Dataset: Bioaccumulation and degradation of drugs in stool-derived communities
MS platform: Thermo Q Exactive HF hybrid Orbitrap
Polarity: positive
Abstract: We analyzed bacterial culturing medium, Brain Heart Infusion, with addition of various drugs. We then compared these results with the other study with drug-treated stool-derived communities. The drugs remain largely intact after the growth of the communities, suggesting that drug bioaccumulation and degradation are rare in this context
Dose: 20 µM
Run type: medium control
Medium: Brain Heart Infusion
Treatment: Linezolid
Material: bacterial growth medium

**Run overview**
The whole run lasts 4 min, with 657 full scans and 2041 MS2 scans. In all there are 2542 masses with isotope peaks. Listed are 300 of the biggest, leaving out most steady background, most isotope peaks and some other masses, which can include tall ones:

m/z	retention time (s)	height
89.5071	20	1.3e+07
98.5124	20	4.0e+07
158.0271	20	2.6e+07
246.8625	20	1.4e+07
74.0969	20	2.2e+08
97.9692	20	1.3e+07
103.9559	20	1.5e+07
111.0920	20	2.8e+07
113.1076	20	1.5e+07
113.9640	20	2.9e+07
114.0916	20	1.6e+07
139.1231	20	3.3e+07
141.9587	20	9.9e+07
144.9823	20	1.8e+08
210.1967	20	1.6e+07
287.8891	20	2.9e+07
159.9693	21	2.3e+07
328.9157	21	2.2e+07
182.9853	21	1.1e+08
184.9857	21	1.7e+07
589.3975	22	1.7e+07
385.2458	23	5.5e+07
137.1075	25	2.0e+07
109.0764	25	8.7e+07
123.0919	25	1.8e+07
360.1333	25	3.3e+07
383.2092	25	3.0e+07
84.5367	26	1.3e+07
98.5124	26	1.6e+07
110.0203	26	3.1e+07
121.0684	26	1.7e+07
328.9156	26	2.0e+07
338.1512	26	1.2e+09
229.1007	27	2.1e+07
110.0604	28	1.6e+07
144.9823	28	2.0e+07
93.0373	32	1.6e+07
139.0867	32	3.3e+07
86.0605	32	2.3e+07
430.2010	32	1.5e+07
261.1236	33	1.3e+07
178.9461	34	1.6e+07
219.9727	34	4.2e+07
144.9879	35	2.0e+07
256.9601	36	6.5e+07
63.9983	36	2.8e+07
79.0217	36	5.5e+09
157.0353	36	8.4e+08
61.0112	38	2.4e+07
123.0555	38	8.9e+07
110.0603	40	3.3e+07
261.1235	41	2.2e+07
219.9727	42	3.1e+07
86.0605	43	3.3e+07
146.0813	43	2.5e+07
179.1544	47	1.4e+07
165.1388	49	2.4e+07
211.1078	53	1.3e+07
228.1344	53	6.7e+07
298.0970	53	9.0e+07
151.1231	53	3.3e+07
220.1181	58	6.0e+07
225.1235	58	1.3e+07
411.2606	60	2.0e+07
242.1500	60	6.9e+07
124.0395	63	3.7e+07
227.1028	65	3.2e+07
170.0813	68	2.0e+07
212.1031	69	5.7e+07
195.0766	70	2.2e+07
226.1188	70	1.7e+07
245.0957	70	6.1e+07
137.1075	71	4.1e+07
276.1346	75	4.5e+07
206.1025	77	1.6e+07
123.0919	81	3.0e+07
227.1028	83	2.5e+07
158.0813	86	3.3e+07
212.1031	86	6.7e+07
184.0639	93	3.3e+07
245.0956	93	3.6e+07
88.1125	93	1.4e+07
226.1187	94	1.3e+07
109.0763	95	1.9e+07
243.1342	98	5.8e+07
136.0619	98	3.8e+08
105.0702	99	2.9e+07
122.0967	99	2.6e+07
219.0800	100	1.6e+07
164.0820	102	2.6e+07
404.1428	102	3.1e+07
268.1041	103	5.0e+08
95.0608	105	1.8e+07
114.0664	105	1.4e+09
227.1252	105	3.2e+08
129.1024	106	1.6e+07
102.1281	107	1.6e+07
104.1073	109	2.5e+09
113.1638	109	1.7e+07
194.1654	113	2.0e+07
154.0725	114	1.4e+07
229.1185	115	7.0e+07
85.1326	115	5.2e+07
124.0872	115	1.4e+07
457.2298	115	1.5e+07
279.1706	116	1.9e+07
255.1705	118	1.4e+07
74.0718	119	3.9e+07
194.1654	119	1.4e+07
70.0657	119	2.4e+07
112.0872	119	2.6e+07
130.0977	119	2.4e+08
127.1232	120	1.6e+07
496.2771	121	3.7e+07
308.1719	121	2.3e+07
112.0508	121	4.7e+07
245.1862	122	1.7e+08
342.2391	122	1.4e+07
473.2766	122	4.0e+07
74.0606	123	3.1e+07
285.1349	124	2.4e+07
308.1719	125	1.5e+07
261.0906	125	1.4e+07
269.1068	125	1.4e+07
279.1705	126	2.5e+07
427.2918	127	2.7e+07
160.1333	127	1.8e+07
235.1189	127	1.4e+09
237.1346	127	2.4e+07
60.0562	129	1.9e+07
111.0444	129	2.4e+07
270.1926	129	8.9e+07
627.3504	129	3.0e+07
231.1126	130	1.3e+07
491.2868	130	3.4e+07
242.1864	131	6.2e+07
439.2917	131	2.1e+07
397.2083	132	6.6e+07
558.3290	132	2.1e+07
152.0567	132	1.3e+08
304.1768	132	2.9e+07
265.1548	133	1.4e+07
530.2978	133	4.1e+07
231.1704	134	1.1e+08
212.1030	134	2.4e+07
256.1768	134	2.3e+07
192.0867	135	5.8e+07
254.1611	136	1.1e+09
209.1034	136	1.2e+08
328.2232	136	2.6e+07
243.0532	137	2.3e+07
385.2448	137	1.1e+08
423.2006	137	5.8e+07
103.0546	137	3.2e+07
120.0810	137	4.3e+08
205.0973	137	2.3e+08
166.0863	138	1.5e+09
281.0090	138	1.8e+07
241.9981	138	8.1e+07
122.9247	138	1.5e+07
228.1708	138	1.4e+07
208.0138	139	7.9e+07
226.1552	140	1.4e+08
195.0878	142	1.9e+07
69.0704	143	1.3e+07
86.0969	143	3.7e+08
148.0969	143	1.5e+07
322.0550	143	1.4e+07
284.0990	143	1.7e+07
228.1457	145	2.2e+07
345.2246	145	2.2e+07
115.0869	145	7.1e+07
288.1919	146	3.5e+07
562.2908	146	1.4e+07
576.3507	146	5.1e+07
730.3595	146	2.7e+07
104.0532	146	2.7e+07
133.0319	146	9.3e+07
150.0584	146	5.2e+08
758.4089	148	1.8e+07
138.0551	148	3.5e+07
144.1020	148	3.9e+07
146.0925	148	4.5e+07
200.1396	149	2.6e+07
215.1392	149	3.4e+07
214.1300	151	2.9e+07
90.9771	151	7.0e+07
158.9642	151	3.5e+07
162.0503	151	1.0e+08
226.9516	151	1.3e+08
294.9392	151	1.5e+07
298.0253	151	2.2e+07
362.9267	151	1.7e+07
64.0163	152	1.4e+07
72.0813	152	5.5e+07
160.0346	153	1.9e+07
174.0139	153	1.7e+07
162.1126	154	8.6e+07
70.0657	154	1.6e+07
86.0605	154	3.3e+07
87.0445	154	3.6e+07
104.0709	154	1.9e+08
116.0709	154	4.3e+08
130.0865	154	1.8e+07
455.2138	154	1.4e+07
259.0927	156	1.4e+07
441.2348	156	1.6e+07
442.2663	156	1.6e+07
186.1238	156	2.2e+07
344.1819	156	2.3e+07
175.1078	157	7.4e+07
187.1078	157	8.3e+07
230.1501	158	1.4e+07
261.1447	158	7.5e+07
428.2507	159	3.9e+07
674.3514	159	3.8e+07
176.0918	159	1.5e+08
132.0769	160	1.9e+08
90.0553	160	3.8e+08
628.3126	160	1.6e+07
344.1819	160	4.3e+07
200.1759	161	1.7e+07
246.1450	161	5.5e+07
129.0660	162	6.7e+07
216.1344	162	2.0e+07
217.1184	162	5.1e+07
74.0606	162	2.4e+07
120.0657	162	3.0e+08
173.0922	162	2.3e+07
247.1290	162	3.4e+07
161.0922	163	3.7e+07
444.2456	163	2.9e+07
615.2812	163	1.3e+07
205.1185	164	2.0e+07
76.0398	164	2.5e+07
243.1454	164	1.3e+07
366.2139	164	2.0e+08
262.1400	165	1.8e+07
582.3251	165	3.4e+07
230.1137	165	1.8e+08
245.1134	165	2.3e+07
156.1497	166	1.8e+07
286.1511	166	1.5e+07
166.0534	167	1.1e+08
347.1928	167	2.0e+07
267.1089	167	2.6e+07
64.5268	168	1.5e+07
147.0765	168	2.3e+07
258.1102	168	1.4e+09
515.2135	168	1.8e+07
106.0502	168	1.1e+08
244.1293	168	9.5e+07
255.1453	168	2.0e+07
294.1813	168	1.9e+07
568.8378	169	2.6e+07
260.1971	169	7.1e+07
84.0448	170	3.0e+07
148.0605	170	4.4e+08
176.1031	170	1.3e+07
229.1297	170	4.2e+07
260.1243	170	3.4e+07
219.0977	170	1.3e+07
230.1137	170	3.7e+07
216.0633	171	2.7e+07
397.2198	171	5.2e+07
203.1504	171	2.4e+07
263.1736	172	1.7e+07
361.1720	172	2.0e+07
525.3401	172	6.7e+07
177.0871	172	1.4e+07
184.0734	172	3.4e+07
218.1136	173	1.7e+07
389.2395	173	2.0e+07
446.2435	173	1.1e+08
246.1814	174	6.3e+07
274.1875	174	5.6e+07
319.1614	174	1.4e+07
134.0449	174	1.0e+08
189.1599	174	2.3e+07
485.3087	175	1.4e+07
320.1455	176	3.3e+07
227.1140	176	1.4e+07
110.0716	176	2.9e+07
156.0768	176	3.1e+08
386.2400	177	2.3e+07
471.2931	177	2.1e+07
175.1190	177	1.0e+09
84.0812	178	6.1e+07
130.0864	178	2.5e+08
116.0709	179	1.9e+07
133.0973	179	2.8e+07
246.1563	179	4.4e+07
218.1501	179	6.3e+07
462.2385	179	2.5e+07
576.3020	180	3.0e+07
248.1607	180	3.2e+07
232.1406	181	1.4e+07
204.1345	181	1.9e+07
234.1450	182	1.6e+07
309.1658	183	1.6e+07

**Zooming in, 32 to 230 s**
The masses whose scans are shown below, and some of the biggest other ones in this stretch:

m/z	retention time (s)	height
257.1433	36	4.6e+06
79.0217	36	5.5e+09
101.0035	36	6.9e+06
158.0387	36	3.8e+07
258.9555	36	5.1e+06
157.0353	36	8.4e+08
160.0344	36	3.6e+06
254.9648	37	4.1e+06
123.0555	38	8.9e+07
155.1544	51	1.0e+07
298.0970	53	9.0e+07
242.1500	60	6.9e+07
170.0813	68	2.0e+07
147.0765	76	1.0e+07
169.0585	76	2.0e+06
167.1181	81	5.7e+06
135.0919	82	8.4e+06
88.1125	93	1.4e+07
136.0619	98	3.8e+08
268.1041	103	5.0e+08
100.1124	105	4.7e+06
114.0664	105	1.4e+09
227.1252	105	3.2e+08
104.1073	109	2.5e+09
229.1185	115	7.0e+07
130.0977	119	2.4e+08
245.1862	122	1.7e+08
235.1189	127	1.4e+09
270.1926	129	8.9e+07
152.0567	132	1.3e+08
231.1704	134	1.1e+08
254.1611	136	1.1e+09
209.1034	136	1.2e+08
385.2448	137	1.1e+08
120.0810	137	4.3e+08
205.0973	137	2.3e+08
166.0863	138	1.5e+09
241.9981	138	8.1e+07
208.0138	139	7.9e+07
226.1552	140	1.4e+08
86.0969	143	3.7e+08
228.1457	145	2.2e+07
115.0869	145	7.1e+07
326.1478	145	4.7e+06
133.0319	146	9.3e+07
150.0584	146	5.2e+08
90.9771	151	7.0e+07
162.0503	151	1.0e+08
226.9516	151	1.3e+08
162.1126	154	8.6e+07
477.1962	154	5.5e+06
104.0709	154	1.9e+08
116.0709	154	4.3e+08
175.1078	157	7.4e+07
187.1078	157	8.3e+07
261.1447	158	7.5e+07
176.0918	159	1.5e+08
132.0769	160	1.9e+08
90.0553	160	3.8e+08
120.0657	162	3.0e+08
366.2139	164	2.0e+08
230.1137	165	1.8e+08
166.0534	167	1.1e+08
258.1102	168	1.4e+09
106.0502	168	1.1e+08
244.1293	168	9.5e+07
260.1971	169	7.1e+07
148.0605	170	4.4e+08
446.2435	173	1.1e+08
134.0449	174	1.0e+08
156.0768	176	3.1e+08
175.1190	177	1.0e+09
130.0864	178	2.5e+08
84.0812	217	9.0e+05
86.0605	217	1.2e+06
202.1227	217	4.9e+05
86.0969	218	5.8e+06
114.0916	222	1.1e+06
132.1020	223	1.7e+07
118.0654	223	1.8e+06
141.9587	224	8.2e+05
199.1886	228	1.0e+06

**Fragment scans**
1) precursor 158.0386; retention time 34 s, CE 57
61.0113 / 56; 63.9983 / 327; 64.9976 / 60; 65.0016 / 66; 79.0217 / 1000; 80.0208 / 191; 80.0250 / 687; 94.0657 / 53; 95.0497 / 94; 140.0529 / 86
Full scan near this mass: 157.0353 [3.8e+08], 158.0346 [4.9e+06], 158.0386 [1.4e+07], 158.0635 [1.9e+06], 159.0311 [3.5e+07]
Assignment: The ion is C4H13O2S2+. The selected precursor is its M+1 isotope peak.

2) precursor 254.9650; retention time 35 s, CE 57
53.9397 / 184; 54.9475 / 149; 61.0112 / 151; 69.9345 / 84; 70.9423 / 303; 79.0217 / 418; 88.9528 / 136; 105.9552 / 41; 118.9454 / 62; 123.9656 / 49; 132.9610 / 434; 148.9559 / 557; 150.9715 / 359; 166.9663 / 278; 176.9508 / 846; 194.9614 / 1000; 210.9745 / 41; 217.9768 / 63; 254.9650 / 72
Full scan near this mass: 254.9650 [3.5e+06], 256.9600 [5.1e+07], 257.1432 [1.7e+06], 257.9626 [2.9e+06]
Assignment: Likely inorganic or metal-containing ion.

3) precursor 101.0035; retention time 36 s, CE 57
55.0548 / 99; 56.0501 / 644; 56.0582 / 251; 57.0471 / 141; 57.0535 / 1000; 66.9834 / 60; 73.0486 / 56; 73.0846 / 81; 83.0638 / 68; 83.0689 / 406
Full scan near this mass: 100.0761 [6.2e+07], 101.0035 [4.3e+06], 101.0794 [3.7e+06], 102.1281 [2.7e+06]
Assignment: Tentative composition C2H6NaOS+. This ion alone may not settle the call.

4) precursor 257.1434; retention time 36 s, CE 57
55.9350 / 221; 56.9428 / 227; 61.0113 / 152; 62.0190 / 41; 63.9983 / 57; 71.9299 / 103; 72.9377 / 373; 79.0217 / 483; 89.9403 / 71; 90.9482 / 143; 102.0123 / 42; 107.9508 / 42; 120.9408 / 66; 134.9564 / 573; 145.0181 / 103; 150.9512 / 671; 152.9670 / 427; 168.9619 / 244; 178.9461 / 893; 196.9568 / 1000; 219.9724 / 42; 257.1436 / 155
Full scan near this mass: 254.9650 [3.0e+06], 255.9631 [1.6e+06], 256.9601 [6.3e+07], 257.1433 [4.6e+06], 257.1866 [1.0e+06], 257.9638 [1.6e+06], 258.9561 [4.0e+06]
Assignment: Likely inorganic or metal-containing ion. The spectrum may be mixed.

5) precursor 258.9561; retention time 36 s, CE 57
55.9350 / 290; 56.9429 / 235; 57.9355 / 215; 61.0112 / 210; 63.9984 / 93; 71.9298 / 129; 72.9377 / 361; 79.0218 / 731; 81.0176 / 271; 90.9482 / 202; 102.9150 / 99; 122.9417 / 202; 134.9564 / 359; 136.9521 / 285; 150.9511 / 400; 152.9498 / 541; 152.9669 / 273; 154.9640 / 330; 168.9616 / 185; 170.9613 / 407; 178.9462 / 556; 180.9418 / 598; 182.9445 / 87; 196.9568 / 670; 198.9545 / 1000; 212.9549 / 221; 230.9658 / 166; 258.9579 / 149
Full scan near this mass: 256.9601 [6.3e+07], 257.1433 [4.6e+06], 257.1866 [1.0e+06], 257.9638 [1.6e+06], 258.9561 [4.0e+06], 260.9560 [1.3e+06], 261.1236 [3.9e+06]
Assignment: Likely inorganic or metal-containing ion.

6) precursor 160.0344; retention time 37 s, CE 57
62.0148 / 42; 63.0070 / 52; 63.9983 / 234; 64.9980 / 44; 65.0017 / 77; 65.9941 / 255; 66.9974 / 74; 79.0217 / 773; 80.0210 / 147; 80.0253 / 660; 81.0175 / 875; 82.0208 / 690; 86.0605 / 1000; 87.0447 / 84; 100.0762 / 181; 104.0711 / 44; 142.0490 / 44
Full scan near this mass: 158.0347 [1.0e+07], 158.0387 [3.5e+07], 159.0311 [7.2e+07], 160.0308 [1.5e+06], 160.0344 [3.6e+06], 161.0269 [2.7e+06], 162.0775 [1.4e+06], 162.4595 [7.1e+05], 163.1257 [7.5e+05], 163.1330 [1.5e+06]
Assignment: No formula scored well. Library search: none.

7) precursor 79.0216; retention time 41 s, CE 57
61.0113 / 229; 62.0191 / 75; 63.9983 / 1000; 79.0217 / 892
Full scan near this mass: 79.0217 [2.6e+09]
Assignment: Dimethyl sulfoxide, C[S+](C)[O-]; C2H6OS, [M+H]+. No standard was run.
Chance of each structure for C2H6OS [M+H]+: Dimethyl sulfoxide, C[S+](C)[O-]: 0.90 | other: 0.10
Peak formulas, by exact mass: m/z 61.0113 C2H5S+ | m/z 79.0217 C2H7OS+ (precursor)

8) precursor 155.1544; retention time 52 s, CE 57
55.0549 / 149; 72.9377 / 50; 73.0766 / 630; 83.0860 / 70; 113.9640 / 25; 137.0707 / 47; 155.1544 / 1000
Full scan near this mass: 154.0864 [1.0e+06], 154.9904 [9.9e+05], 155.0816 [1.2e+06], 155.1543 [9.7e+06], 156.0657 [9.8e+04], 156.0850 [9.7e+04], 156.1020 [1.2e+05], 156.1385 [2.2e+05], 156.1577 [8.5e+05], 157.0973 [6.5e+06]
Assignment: The ion is C9H19N2+. Likely class: Organonitrogen compounds.
Peak formulas, by exact mass: m/z 55.0549 C4H7+ | m/z 73.0766 C3H9N2+ | m/z 83.0860 C6H11+ | m/z 155.1544 C9H19N2+ (precursor)

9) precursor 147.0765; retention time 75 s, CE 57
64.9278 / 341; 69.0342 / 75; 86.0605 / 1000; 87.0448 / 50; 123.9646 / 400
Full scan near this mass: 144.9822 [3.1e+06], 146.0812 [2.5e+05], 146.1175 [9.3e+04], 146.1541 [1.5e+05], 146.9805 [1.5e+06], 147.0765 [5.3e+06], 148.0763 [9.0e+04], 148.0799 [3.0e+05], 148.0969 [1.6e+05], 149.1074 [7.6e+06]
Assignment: Tentatively 4-Ureido-butyric acid, NC(=O)NCCCC(=O)O (C5H10N2O3, [M+H]+).
Chance of each structure for C5H10N2O3 [M+H]+: 4-Ureido-butyric acid, NC(=O)NCCCC(=O)O: 0.50 | other: 0.50
Peak formulas, by exact mass: m/z 69.0342 C4H5O+ | m/z 86.0605 C4H8NO+ | m/z 87.0448 C4H7O2+

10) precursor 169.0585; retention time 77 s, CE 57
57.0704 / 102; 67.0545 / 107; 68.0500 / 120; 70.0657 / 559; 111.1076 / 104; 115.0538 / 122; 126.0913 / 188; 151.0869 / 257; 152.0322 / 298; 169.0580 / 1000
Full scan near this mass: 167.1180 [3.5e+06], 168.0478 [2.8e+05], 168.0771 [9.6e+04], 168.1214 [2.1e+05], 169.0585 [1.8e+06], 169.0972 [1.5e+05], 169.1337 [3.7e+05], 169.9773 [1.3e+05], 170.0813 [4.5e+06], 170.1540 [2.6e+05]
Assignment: Elutes with scan 9, and together they fit one molecule, C5H10N2O3, as [M+H]+ there and [M+Na]+ here. So this ion is probably C5H10N2NaO3+.
Chance of each structure for C5H10N2O3 [M+Na]+: Glutamine, NC(=O)CCC(N)C(=O)O: 0.36 | 4-Ureido-butyric acid, NC(=O)NCCCC(=O)O: 0.06 | other: 0.58
Peak formulas, by exact mass: m/z 57.0704 C4H9+ | m/z 67.0545 C5H7+ | m/z 68.0500 C4H6N+ | m/z 70.0657 C4H8N+ | m/z 152.0322 C5H7NNaO3+ | m/z 169.0580 C5H10N2NaO3+ (precursor)

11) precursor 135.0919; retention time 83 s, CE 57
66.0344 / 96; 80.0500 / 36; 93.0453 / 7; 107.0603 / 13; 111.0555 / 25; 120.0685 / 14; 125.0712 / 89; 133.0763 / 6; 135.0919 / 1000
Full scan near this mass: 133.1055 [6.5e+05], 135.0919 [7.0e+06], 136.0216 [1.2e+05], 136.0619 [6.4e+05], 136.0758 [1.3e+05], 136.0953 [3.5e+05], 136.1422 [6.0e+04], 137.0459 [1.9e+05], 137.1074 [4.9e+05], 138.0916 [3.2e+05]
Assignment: The ion is C8H11N2+. Possibly formed in the source.
Peak formulas, by exact mass: m/z 66.0344 C4H4N+ | m/z 80.0500 C5H6N+ | m/z 93.0453 C5H5N2+ | m/z 107.0603 C6H7N2+ | m/z 120.0685 C7H8N2+• | m/z 135.0919 C8H11N2+ (precursor)

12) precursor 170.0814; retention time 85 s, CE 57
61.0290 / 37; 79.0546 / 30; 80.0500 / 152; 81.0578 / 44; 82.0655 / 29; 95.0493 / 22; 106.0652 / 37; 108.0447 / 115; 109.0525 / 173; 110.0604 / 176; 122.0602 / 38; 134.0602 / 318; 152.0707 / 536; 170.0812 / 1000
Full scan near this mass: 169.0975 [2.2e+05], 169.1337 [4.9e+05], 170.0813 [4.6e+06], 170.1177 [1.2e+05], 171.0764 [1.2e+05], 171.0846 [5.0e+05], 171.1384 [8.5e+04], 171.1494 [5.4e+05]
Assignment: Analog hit: Ginkgotoxin | COCc1c(CO)cnc(C)c1O | [M+H]+ | delta -14.0157 | -CH2. Formula C8H11NO3, [M+H]+. Reads as one CH2 fewer (demethylated form or lower homolog). The scaffold is a hypothesis.
Peak formulas, by exact mass: m/z 79.0546 C6H7+ | m/z 80.0500 C5H6N+ | m/z 82.0655 C5H8N+ | m/z 95.0493 C6H7O+ | m/z 106.0652 C7H8N+ | m/z 109.0525 C6H7NO+• | m/z 110.0604 C6H8NO+ | m/z 134.0602 C8H8NO+ | m/z 152.0707 C8H10NO2+ | m/z 170.0812 C8H12NO3+ (precursor)

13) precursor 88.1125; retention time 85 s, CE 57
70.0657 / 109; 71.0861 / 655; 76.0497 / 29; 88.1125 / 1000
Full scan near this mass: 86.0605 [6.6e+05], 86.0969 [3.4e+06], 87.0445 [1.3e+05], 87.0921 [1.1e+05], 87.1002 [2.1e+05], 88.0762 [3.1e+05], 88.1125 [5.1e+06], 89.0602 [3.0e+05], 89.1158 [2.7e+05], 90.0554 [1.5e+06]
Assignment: The ion is C5H14N+. Likely class: Organonitrogen compounds.
Peak formulas, by exact mass: m/z 71.0861 C5H11+ | m/z 88.1125 C5H14N+ (precursor)

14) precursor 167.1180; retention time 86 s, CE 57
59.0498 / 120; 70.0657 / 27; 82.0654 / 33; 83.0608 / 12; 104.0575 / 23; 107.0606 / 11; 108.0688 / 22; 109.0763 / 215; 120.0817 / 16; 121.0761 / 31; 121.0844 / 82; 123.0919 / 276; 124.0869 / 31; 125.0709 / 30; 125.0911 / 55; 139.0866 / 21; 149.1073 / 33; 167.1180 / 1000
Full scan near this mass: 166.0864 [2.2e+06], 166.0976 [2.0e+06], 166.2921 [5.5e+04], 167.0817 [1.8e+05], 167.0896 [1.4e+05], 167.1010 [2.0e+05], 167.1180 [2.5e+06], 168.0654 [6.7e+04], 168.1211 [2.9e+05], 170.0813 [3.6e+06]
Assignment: The ion is C9H15N2O+.
Peak formulas, by exact mass: m/z 59.0498 C3H7O+ | m/z 70.0657 C4H8N+ | m/z 82.0654 C5H8N+ | m/z 83.0608 C4H7N2+ | m/z 107.0606 C6H7N2+ | m/z 109.0763 C6H9N2+ | m/z 120.0817 C8H10N+ | m/z 121.0761 C7H9N2+ | m/z 123.0919 C7H11N2+ | m/z 125.0709 C6H9N2O+ | m/z 139.0866 C7H11N2O+ | m/z 149.1073 C9H13N2+ | m/z 167.1180 C9H15N2O+ (precursor)

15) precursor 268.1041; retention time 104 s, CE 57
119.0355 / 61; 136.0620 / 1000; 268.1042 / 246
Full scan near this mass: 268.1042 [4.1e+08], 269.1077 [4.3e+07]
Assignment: The ion is C10H14N5O4+.
Peak formulas, by exact mass: m/z 119.0355 C5H3N4+ | m/z 136.0620 C5H6N5+ | m/z 268.1042 C10H14N5O4+ (precursor)

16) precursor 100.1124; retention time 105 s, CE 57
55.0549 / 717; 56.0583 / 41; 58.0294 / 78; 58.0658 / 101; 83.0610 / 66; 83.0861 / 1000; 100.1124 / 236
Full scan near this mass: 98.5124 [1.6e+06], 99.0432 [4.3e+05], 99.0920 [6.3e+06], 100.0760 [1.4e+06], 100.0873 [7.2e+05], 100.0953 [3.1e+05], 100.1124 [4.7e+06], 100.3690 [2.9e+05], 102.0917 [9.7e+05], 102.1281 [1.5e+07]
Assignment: C6H14N+; most likely C6H13N as [M+H]+. No structure assigned. Likely class: Organonitrogen compounds.
Chance of each structure for C6H13N [M+H]+: Cyclohexylamine, NC1CCCCC1: 0.12 | 2,2,3,3-tetramethylaziridine, CC1(C)NC1(C)C: 0.04 | other: 0.84
Peak formulas, by exact mass: m/z 55.0549 C4H7+ | m/z 58.0658 C3H8N+ | m/z 83.0861 C6H11+ | m/z 100.1124 C6H14N+ (precursor)

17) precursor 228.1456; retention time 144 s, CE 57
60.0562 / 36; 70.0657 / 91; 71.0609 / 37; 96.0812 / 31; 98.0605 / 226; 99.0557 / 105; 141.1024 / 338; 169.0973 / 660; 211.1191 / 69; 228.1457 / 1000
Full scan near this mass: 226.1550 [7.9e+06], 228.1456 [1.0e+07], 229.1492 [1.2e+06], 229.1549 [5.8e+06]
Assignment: The ion is C9H18N5O2+.
Peak formulas, by exact mass: m/z 70.0657 C4H8N+ | m/z 71.0609 C3H7N2+ | m/z 96.0812 C6H10N+ | m/z 98.0605 C5H8NO+ | m/z 99.0557 C4H7N2O+ | m/z 141.1024 C7H13N2O+ | m/z 169.0973 C8H13N2O2+ | m/z 211.1191 C9H15N4O2+ | m/z 228.1457 C9H18N5O2+ (precursor)

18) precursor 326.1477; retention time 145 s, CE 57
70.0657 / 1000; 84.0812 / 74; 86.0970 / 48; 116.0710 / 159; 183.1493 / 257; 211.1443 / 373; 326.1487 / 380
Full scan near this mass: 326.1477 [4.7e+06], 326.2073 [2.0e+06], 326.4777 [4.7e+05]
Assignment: C13H25KN3O4+; most likely C13H25N3O4 as [M+K]+. No structure assigned. Likely class: Polypeptides. This ion alone may not settle the call.
Peak formulas, by exact mass: m/z 70.0657 C4H8N+ | m/z 84.0812 C5H10N+ | m/z 86.0970 C5H12N+ | m/z 116.0710 C5H10NO2+ | m/z 183.1493 C10H19N2O+ | m/z 211.1443 C11H19N2O2+ | m/z 326.1487 C13H25KN3O4+ (precursor)

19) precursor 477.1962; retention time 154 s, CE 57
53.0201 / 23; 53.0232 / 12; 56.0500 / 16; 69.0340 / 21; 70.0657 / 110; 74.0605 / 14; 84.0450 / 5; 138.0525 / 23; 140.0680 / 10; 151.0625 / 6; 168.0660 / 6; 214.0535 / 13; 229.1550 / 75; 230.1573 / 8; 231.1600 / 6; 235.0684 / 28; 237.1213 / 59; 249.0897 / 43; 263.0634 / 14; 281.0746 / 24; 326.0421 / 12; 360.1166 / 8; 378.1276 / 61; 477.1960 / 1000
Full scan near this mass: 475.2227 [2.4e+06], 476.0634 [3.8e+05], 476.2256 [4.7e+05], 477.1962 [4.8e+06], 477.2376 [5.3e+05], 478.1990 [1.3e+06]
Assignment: C20H30N4NaO8+; most likely C20H30N4O8 as [M+Na]+. No structure assigned.
Chance of each structure for C20H30N4O8 [M+Na]+: CC(C)C(NC(=O)C1CCCN1C(=O)C(CCC(=O)O)NC(=O)C1CCC(=O)N1)C(=O)O (in silico): 0.12 | other: 0.88
Peak formulas, by exact mass: m/z 56.0500 C3H6N+ | m/z 69.0340 C4H5O+ | m/z 70.0657 C4H8N+ | m/z 74.0605 C3H8NO+ | m/z 84.0450 C4H6NO+ | m/z 138.0525 C5H9NNaO2+ | m/z 151.0625 C6H7N4O+ | m/z 168.0660 C8H10NO3+ | m/z 229.1550 C11H21N2O3+ | m/z 235.0684 C6H11N4O6+ | m/z 237.1213 C10H18N2NaO3+ | m/z 249.0897 C15H14NaO2+ | m/z 263.0634 C7H11N4O7+ | m/z 281.0746 C10H14N2NaO6+ | m/z 360.1166 C15H19N3NaO6+ | m/z 378.1276 C15H21N3NaO7+ | m/z 477.1960 C20H30N4NaO8+ (precursor)

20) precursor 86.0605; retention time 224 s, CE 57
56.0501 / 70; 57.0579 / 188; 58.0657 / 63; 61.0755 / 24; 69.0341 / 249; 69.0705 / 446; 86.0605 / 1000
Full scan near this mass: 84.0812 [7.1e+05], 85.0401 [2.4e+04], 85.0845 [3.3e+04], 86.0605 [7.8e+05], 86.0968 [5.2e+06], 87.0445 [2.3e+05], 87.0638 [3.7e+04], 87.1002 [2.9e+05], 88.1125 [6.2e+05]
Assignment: C4H8NO+; most likely C4H7NO as [M+H]+. No structure assigned. The spectrum may be mixed.
Chance of each structure: 2-Pyrrolidinone, OC1=NCCC1 as [M+H]+: 0.12 | gamma-Aminobutyric acid, NCCCC(=O)O as [M+H-H2O]+: 0.04 | other: 0.84
Peak formulas, by exact mass: m/z 56.0501 C3H6N+ | m/z 58.0657 C3H8N+ | m/z 69.0341 C4H5O+ | m/z 86.0605 C4H8NO+ (precursor)

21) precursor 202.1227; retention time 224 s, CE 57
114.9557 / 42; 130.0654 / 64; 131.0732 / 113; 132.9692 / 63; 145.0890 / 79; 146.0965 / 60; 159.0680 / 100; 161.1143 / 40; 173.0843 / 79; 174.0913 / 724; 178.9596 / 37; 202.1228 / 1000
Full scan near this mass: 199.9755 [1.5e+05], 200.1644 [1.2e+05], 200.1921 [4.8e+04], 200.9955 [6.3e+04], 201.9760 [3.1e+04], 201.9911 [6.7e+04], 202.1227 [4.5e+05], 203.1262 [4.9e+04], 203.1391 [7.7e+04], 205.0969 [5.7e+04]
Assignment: Tentatively 6-ethoxy-2,4-dimethylquinoline, CCOc1ccc2nc(C)cc(C)c2c1 (C13H15NO, [M+H]+).
Chance of each structure for C13H15NO [M+H]+: 6-ethoxy-2,4-dimethylquinoline, CCOc1ccc2nc(C)cc(C)c2c1: 0.66 | other: 0.34
Peak formulas, by exact mass: m/z 130.0654 C9H8N+ | m/z 131.0732 C9H9N+• | m/z 145.0890 C10H11N+• | m/z 146.0965 C10H12N+ | m/z 159.0680 C10H9NO+• | m/z 173.0843 C11H11NO+• | m/z 174.0913 C11H12NO+ | m/z 202.1228 C13H16NO+ (precursor)

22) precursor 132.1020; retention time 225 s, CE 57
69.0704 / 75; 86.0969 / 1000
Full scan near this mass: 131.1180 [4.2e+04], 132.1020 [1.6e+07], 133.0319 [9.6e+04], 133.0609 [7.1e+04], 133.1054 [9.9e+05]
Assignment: C6H14NO2+; most likely C6H13NO2 as [M+H]+. No structure assigned. Likely class: Carboxylic acids and derivatives.
Peak formulas, by exact mass: m/z 69.0704 C5H9+ | m/z 86.0969 C5H12N+

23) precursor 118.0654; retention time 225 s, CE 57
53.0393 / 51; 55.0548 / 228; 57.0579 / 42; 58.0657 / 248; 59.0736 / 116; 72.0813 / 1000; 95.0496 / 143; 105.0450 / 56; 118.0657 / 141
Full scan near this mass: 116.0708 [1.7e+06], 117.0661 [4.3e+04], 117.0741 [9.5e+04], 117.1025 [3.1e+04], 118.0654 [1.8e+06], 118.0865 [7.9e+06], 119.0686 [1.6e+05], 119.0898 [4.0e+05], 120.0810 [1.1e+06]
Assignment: The ion is C8H8N+. Some main peaks are unassigned, so the spectrum may be mixed. The spectrum may be mixed.

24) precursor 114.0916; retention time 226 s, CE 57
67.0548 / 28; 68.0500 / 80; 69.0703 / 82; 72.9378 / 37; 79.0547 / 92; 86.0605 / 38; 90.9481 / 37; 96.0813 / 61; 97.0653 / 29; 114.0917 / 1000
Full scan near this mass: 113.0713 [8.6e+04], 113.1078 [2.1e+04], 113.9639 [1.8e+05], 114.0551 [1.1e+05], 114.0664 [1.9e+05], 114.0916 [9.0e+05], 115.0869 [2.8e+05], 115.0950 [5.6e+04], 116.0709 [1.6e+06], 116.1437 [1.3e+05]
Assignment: Tentatively Caprolactam, OC1=NCCCCC1 (C6H11NO, [M+H]+).
Chance of each structure: Caprolactam, OC1=NCCCCC1 as [M+H]+: 0.66 | Aminocaproic acid, NCCCCCC(=O)O as [M+H-H2O]+: 0.04 | other: 0.30
Peak formulas, by exact mass: m/z 67.0548 C5H7+ | m/z 68.0500 C4H6N+ | m/z 69.0703 C5H9+ | m/z 79.0547 C6H7+ | m/z 86.0605 C4H8NO+ | m/z 96.0813 C6H10N+ | m/z 97.0653 C6H9O+ | m/z 114.0917 C6H12NO+ (precursor)

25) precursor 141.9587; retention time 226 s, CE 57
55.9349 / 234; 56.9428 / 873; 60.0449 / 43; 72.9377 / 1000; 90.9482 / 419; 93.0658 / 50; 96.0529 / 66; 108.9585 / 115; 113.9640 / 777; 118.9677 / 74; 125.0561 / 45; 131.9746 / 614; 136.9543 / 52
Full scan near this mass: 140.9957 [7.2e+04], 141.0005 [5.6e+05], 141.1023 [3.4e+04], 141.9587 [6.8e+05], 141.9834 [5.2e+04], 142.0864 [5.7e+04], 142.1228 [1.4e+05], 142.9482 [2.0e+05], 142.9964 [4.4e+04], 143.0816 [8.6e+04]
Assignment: Likely inorganic or metal-containing ion.

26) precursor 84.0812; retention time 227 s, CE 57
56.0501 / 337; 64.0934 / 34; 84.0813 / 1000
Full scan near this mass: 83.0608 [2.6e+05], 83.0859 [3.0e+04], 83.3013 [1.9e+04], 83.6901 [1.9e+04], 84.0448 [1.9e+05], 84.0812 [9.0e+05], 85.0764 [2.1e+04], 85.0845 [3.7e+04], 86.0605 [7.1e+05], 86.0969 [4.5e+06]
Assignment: Tentative composition C5H10N+.
Chance of each structure for C5H9N [M+H]+: Pentanenitrile, CCCCC#N: 0.14 | 2-Methylbutyronitrile, CCC(C)C#N: 0.04 | other: 0.82
Peak formulas, by exact mass: m/z 56.0501 C3H6N+ | m/z 84.0813 C5H10N+ (precursor)

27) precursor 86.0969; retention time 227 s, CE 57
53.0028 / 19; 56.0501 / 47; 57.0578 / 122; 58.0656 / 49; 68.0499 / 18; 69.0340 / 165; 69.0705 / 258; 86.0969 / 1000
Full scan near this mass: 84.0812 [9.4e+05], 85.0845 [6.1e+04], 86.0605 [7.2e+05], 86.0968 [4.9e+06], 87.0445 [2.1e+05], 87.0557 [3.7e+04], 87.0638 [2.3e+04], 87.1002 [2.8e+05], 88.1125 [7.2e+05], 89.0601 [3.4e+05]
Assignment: C5H12N+; most likely C5H11N as [M+H]+. No structure assigned.
Chance of each structure for C5H11N [M+H]+: pentan-2-imine, CCCC(C)=N: 0.15 | Piperidine, C1CCNCC1: 0.10 | other: 0.75
Peak formulas, by exact mass: m/z 56.0501 C3H6N+ | m/z 58.0656 C3H8N+ | m/z 69.0705 C5H9+ | m/z 86.0969 C5H12N+ (precursor)

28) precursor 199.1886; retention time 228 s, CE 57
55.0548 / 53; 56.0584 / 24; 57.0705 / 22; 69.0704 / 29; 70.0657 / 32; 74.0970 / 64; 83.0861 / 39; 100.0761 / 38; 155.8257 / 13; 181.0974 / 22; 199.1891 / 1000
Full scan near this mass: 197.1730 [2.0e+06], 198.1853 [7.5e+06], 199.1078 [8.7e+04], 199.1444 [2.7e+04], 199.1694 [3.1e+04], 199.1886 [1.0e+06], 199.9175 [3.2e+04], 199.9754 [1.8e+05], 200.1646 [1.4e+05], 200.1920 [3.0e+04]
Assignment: Tentatively Azacyclotridecan-2-one, O=C1CCCCCCCCCCCN1 (C12H23NO, [M+H]+). The selected precursor is its M+1 isotope peak.

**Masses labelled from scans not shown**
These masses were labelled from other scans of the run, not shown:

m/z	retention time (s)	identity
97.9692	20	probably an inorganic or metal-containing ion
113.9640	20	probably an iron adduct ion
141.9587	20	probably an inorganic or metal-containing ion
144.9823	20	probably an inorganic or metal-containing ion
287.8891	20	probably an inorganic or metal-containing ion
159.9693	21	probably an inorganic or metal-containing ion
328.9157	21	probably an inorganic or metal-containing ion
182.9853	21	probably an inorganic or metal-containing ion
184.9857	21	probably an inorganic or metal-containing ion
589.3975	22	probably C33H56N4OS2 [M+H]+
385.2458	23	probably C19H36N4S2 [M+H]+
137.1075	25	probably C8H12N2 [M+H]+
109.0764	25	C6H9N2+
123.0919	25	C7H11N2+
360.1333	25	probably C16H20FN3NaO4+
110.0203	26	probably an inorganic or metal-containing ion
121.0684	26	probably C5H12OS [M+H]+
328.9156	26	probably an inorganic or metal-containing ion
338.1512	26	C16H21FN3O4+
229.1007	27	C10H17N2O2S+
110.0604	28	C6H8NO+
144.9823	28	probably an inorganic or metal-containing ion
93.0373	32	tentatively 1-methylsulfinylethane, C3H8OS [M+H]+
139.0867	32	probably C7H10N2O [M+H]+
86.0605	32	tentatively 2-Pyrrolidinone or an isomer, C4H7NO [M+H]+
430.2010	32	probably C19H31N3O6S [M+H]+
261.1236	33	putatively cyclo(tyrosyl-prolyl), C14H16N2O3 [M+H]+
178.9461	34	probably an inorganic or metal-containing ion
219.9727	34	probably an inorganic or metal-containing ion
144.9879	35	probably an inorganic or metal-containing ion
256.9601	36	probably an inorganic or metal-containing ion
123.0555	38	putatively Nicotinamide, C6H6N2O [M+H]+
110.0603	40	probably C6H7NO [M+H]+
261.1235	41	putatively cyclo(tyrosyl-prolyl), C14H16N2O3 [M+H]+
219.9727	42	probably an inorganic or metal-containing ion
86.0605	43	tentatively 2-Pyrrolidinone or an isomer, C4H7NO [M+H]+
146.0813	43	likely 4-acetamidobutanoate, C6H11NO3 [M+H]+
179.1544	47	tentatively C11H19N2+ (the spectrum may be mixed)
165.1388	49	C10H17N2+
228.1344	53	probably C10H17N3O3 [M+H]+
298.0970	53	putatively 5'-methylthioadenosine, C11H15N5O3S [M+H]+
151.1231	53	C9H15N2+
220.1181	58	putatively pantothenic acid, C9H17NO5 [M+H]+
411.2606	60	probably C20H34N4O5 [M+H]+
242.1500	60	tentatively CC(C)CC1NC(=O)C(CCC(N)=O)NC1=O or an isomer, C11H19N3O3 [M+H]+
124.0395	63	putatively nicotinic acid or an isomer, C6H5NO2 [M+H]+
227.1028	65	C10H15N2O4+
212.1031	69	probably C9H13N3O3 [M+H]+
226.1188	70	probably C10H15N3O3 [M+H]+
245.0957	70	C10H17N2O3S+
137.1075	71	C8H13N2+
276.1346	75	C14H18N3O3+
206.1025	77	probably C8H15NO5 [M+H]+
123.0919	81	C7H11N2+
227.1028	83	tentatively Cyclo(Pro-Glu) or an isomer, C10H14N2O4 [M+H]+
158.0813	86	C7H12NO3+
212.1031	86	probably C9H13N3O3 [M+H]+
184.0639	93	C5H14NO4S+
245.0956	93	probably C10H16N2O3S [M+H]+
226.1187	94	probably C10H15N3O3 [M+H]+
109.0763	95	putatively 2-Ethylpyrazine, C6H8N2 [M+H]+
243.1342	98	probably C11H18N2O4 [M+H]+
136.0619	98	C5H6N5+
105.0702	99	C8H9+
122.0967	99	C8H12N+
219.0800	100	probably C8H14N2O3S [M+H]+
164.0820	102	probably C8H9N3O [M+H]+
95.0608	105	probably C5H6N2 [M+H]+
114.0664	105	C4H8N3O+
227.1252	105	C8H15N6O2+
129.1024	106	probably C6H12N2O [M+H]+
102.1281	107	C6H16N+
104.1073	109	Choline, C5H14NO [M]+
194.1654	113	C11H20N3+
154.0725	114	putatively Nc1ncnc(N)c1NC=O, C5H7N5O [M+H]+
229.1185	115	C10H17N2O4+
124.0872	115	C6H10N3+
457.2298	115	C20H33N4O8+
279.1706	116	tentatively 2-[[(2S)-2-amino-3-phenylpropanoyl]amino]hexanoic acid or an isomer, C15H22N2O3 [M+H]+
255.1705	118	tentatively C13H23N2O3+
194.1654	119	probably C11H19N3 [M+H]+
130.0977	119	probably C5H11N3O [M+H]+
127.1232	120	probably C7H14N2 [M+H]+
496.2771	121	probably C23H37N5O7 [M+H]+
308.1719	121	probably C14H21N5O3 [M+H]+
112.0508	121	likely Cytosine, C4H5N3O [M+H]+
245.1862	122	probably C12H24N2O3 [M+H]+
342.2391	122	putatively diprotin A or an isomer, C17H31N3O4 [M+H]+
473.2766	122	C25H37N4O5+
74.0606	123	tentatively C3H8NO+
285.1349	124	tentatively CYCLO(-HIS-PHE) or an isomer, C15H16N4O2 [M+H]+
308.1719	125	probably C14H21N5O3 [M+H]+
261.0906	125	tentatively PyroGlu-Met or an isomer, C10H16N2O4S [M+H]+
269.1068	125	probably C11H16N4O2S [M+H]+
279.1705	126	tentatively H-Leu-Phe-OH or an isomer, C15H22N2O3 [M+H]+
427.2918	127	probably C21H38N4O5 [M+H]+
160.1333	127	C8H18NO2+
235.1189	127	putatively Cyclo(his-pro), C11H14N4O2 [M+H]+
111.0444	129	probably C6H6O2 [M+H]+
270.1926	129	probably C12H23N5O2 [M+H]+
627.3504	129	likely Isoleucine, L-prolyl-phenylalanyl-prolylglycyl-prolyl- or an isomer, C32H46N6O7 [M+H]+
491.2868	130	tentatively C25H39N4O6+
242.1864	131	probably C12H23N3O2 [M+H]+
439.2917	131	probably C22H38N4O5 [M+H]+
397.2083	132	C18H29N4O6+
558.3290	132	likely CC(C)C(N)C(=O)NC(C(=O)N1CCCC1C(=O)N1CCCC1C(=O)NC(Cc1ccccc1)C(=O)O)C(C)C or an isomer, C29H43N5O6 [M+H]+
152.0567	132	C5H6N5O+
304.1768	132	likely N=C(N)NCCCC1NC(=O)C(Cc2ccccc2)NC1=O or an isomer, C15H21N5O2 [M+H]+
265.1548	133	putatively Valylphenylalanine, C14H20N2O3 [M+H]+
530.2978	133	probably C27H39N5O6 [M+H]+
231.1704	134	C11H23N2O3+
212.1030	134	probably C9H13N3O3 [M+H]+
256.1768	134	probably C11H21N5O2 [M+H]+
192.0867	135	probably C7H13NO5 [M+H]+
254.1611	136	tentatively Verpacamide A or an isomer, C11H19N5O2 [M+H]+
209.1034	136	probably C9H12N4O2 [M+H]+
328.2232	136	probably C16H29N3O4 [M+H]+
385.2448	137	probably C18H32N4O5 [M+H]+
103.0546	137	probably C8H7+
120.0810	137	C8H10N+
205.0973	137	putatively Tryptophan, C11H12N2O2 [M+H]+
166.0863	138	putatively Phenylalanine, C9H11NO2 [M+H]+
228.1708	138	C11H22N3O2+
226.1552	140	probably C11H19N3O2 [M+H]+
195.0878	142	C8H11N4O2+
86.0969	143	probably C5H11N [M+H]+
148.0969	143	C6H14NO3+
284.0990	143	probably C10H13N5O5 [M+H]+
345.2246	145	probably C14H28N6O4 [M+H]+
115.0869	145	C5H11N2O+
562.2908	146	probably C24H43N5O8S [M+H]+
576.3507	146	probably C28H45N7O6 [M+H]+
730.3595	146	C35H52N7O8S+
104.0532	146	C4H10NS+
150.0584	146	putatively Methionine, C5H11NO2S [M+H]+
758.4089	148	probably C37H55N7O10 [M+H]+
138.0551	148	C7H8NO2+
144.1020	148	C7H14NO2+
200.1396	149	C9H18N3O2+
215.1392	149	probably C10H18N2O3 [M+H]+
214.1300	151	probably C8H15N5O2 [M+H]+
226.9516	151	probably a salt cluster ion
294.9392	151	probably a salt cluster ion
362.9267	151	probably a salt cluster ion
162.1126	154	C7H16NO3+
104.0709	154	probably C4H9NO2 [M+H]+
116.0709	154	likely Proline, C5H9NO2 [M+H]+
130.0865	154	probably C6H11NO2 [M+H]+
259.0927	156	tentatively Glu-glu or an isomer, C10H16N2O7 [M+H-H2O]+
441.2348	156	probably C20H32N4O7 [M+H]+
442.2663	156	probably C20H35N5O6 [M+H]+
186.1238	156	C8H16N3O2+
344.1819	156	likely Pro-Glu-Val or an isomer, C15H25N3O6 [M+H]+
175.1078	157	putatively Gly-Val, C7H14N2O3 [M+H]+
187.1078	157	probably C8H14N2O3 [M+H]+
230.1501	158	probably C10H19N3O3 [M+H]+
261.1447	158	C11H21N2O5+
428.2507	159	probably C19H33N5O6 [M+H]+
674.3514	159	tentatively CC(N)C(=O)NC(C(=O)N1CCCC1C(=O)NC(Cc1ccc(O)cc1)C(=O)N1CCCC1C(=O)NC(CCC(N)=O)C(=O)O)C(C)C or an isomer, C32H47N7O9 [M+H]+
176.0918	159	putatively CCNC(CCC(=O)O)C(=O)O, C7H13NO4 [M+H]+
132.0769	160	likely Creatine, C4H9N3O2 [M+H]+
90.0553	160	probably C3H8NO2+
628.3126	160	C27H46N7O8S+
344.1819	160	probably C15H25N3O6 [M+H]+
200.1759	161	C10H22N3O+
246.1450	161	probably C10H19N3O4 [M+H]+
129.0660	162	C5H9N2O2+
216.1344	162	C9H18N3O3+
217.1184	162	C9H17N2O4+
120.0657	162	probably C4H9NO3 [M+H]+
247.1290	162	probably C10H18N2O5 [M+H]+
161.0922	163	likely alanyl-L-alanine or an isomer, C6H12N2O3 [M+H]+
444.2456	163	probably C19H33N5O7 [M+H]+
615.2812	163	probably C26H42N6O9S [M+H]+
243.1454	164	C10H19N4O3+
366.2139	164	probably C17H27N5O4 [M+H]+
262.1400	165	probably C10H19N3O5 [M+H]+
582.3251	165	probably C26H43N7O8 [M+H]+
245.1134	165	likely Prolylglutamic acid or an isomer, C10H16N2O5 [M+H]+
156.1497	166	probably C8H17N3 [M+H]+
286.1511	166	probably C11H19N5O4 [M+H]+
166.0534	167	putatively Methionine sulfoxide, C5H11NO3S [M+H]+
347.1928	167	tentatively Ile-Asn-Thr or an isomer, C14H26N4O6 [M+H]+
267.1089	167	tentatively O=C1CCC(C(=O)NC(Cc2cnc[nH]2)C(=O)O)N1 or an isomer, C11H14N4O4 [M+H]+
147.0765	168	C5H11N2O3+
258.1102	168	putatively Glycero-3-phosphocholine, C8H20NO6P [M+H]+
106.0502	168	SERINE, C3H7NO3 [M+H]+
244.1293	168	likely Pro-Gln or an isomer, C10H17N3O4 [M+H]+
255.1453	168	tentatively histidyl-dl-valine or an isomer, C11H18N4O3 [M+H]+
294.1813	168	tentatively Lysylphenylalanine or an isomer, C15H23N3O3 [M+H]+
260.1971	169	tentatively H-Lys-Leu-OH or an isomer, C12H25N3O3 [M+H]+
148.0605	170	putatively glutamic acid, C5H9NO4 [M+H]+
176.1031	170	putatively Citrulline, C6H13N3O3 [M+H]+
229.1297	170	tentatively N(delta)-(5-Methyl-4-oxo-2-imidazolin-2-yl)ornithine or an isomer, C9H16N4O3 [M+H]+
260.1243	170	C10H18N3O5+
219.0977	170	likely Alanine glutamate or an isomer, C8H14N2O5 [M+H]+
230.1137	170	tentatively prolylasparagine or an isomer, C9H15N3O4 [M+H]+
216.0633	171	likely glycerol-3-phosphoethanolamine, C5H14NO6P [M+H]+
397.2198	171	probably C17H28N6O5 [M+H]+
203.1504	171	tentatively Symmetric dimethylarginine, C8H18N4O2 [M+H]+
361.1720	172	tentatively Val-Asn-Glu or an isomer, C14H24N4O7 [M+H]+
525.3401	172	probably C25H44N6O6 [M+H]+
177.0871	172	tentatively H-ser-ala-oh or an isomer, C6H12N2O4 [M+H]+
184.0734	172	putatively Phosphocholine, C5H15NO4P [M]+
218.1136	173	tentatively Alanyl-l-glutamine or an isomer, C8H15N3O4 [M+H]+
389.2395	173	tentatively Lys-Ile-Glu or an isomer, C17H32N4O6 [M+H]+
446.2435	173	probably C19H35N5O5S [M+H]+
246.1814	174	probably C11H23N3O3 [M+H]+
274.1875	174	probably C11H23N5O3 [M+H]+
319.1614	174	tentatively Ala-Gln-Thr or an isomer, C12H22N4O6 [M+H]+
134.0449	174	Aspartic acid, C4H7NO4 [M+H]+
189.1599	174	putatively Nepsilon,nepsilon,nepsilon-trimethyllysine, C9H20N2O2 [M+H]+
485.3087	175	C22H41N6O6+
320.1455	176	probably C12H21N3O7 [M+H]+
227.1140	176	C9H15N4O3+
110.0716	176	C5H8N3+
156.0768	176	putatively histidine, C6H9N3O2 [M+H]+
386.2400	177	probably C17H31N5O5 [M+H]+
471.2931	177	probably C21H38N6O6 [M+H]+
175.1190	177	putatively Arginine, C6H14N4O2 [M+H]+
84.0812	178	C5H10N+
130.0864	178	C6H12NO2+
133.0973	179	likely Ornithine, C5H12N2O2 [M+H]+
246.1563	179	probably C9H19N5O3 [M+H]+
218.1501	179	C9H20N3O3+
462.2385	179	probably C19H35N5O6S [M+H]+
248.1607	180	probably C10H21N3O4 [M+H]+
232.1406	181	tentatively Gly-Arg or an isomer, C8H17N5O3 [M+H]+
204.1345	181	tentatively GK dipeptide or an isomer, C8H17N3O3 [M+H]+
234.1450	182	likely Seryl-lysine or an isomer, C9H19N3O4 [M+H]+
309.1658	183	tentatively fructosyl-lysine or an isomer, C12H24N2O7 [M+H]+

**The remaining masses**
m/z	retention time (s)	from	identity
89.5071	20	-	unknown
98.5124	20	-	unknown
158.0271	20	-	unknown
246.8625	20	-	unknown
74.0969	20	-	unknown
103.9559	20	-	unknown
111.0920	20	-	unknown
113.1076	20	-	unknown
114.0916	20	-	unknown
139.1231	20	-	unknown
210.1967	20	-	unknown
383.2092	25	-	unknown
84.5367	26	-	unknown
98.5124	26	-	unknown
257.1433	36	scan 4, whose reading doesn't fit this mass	unknown
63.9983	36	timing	probably an in-source fragment of the molecule that gives 79.0217 (Dimethyl sulfoxide), usually a lab contaminant
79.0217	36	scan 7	Dimethyl sulfoxide, C2H6OS [M+H]+, usually a lab contaminant
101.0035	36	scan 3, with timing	probably [M+Na]+ of the molecule that gives 79.0217 (Dimethyl sulfoxide), usually a lab contaminant
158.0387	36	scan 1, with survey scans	probably an isotope peak of 157.0353
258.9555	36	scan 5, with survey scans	probably an isotope peak of 256.9601
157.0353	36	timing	probably [2M+H]+ of the molecule that gives 79.0217 (Dimethyl sulfoxide), usually a lab contaminant
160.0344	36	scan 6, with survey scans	probably an isotope peak of 157.0353
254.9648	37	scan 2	probably an inorganic or metal-containing ion
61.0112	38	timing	probably [M+H-H2O]+ of the molecule that gives 79.0217 (Dimethyl sulfoxide), usually a lab contaminant
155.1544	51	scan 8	C9H19N2+
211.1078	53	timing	probably [M+H-NH3]+ of the molecule that gives 228.1344 (C10H17N3O3)
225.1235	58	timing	probably [M+H-NH3]+ of the molecule that gives 242.1500 (tentatively CC(C)CC1NC(=O)C(CCC(N)=O)NC1=O or an isomer)
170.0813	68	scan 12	probably C8H11NO3 [M+H]+
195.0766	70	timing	probably [M+H-NH3]+ of the molecule that gives 212.1031 (C9H13N3O3)
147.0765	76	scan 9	tentatively 4-Ureido-butyric acid, C5H10N2O3 [M+H]+
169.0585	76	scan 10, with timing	probably [M+Na]+ of the molecule that gives 147.0765 (tentatively 4-Ureido-butyric acid)
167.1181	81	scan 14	C9H15N2O+
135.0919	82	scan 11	C8H11N2+
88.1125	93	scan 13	C5H14N+
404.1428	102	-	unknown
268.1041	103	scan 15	C10H14N5O4+
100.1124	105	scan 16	probably C6H13N [M+H]+
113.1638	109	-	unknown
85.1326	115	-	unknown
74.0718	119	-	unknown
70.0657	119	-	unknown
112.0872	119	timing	probably [M+H-H2O]+ of the molecule that gives 130.0977 (C5H11N3O)
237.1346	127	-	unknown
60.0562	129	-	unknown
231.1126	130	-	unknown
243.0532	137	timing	probably [M+K]+ of the molecule that gives 205.0973 (putatively Tryptophan)
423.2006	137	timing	probably [M+K]+ of the molecule that gives 385.2448 (C18H32N4O5)
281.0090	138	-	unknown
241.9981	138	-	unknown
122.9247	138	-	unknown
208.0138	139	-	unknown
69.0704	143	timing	probably [M+H-NH3]+ of the molecule that gives 86.0969 (C5H11N)
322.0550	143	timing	probably [M+K]+ of the molecule that gives 284.0990 (C10H13N5O5)
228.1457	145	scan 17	C9H18N5O2+
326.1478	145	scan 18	probably C13H25N3O4 [M+K]+
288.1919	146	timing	probably [M+H]+ of the molecule that gives 326.1478 (C13H25N3O4)
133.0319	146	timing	probably [M+H-NH3]+ of the molecule that gives 150.0584 (putatively Methionine)
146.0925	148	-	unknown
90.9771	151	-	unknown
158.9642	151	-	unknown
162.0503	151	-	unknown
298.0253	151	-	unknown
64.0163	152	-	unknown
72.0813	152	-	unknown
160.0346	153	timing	probably [M+2Na-H]+ of the molecule that gives 116.0709 (likely Proline)
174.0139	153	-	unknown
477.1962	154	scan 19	probably C20H30N4O8 [M+Na]+
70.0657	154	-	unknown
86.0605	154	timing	probably [M+H-H2O]+ of the molecule that gives 104.0709 (C4H9NO2)
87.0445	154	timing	probably [M+H-NH3]+ of the molecule that gives 104.0709 (C4H9NO2)
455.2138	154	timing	probably [M+H]+ of the molecule that gives 477.1962 (C20H30N4O8)
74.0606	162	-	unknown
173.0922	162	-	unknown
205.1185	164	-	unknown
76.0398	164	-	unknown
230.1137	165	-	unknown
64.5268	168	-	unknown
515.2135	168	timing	probably [2M+H]+ of the molecule that gives 258.1102 (putatively Glycero-3-phosphocholine)
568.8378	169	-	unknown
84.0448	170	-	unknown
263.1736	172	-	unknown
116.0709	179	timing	probably [M+H-NH3]+ of the molecule that gives 133.0973 (likely Ornithine)
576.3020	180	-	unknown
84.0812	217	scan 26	tentatively C5H10N+
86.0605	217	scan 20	probably C4H7NO [M+H]+ (the spectrum may be mixed)
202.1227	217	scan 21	tentatively 6-ethoxy-2,4-dimethylquinoline, C13H15NO [M+H]+
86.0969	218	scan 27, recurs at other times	probably C5H11N [M+H]+ (perhaps background, or a peak's tail)
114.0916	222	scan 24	tentatively Caprolactam, C6H11NO [M+H]+, usually a lab contaminant
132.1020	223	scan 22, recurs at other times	probably C6H13NO2 [M+H]+ (perhaps background, or a peak's tail)
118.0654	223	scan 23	probably C8H8N+ (the spectrum may be mixed)
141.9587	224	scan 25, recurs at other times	probably an inorganic or metal-containing ion (perhaps background, or a peak's tail)
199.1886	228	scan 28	perhaps an isotope peak of C12H24NO+

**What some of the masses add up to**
- At 36 s, 5 masses probably come from one molecule, Dimethyl sulfoxide (C2H6OS), usually a lab contaminant: 79.0217 [M+H]+, 101.0035 [M+Na]+, 61.0112 [M+H-H2O]+, 157.0353 [2M+H]+ and 63.9983 fragment.
- At 53 s, 2 masses probably come from one molecule, C10H17N3O3: 228.1344 [M+H]+ and 211.1078 [M+H-NH3]+.
- At 60 s, 2 masses probably come from one molecule, tentatively CC(C)CC1NC(=O)C(CCC(N)=O)NC1=O or an isomer (C11H19N3O3): 242.1500 [M+H]+ and 225.1235 [M+H-NH3]+.
- At 69 s, 2 masses probably come from one molecule, C9H13N3O3: 212.1031 [M+H]+ and 195.0766 [M+H-NH3]+.
- At 76 s, 2 masses probably come from one molecule, tentatively 4-Ureido-butyric acid (C5H10N2O3): 147.0765 [M+H]+ and 169.0585 [M+Na]+.
- At 119 s, 2 masses probably come from one molecule, C5H11N3O: 130.0977 [M+H]+ and 112.0872 [M+H-H2O]+.
- At 137 s, 2 masses probably come from one molecule, C18H32N4O5: 385.2448 [M+H]+ and 423.2006 [M+K]+.
- At 137 s, 2 masses probably come from one molecule, putatively Tryptophan (C11H12N2O2): 205.0973 [M+H]+ and 243.0532 [M+K]+.
- At 143 s, 2 masses probably come from one molecule, C5H11N: 86.0969 [M+H]+ and 69.0704 [M+H-NH3]+.
- At 143 s, 2 masses probably come from one molecule, C10H13N5O5: 284.0990 [M+H]+ and 322.0550 [M+K]+.
- At 145 s, 2 masses probably come from one molecule, C13H25N3O4: 326.1478 [M+K]+ and 288.1919 [M+H]+.
- At 146 s, 2 masses probably come from one molecule, putatively Methionine (C5H11NO2S): 150.0584 [M+H]+ and 133.0319 [M+H-NH3]+.
- At 154 s, 2 masses probably come from one molecule, C20H30N4O8: 477.1962 [M+Na]+ and 455.2138 [M+H]+.
- At 154 s, 2 masses probably come from one molecule, likely Proline (C5H9NO2): 116.0709 [M+H]+ and 160.0346 [M+2Na-H]+.
- At 154 s, 3 masses probably come from one molecule, C4H9NO2: 104.0709 [M+H]+, 86.0605 [M+H-H2O]+ and 87.0445 [M+H-NH3]+.
- At 168 s, 2 masses probably come from one molecule, putatively Glycero-3-phosphocholine (C8H20NO6P): 258.1102 [M+H]+ and 515.2135 [2M+H]+.
- At 179 s, 2 masses probably come from one molecule, likely Ornithine (C5H12N2O2): 133.0973 [M+H]+ and 116.0709 [M+H-NH3]+.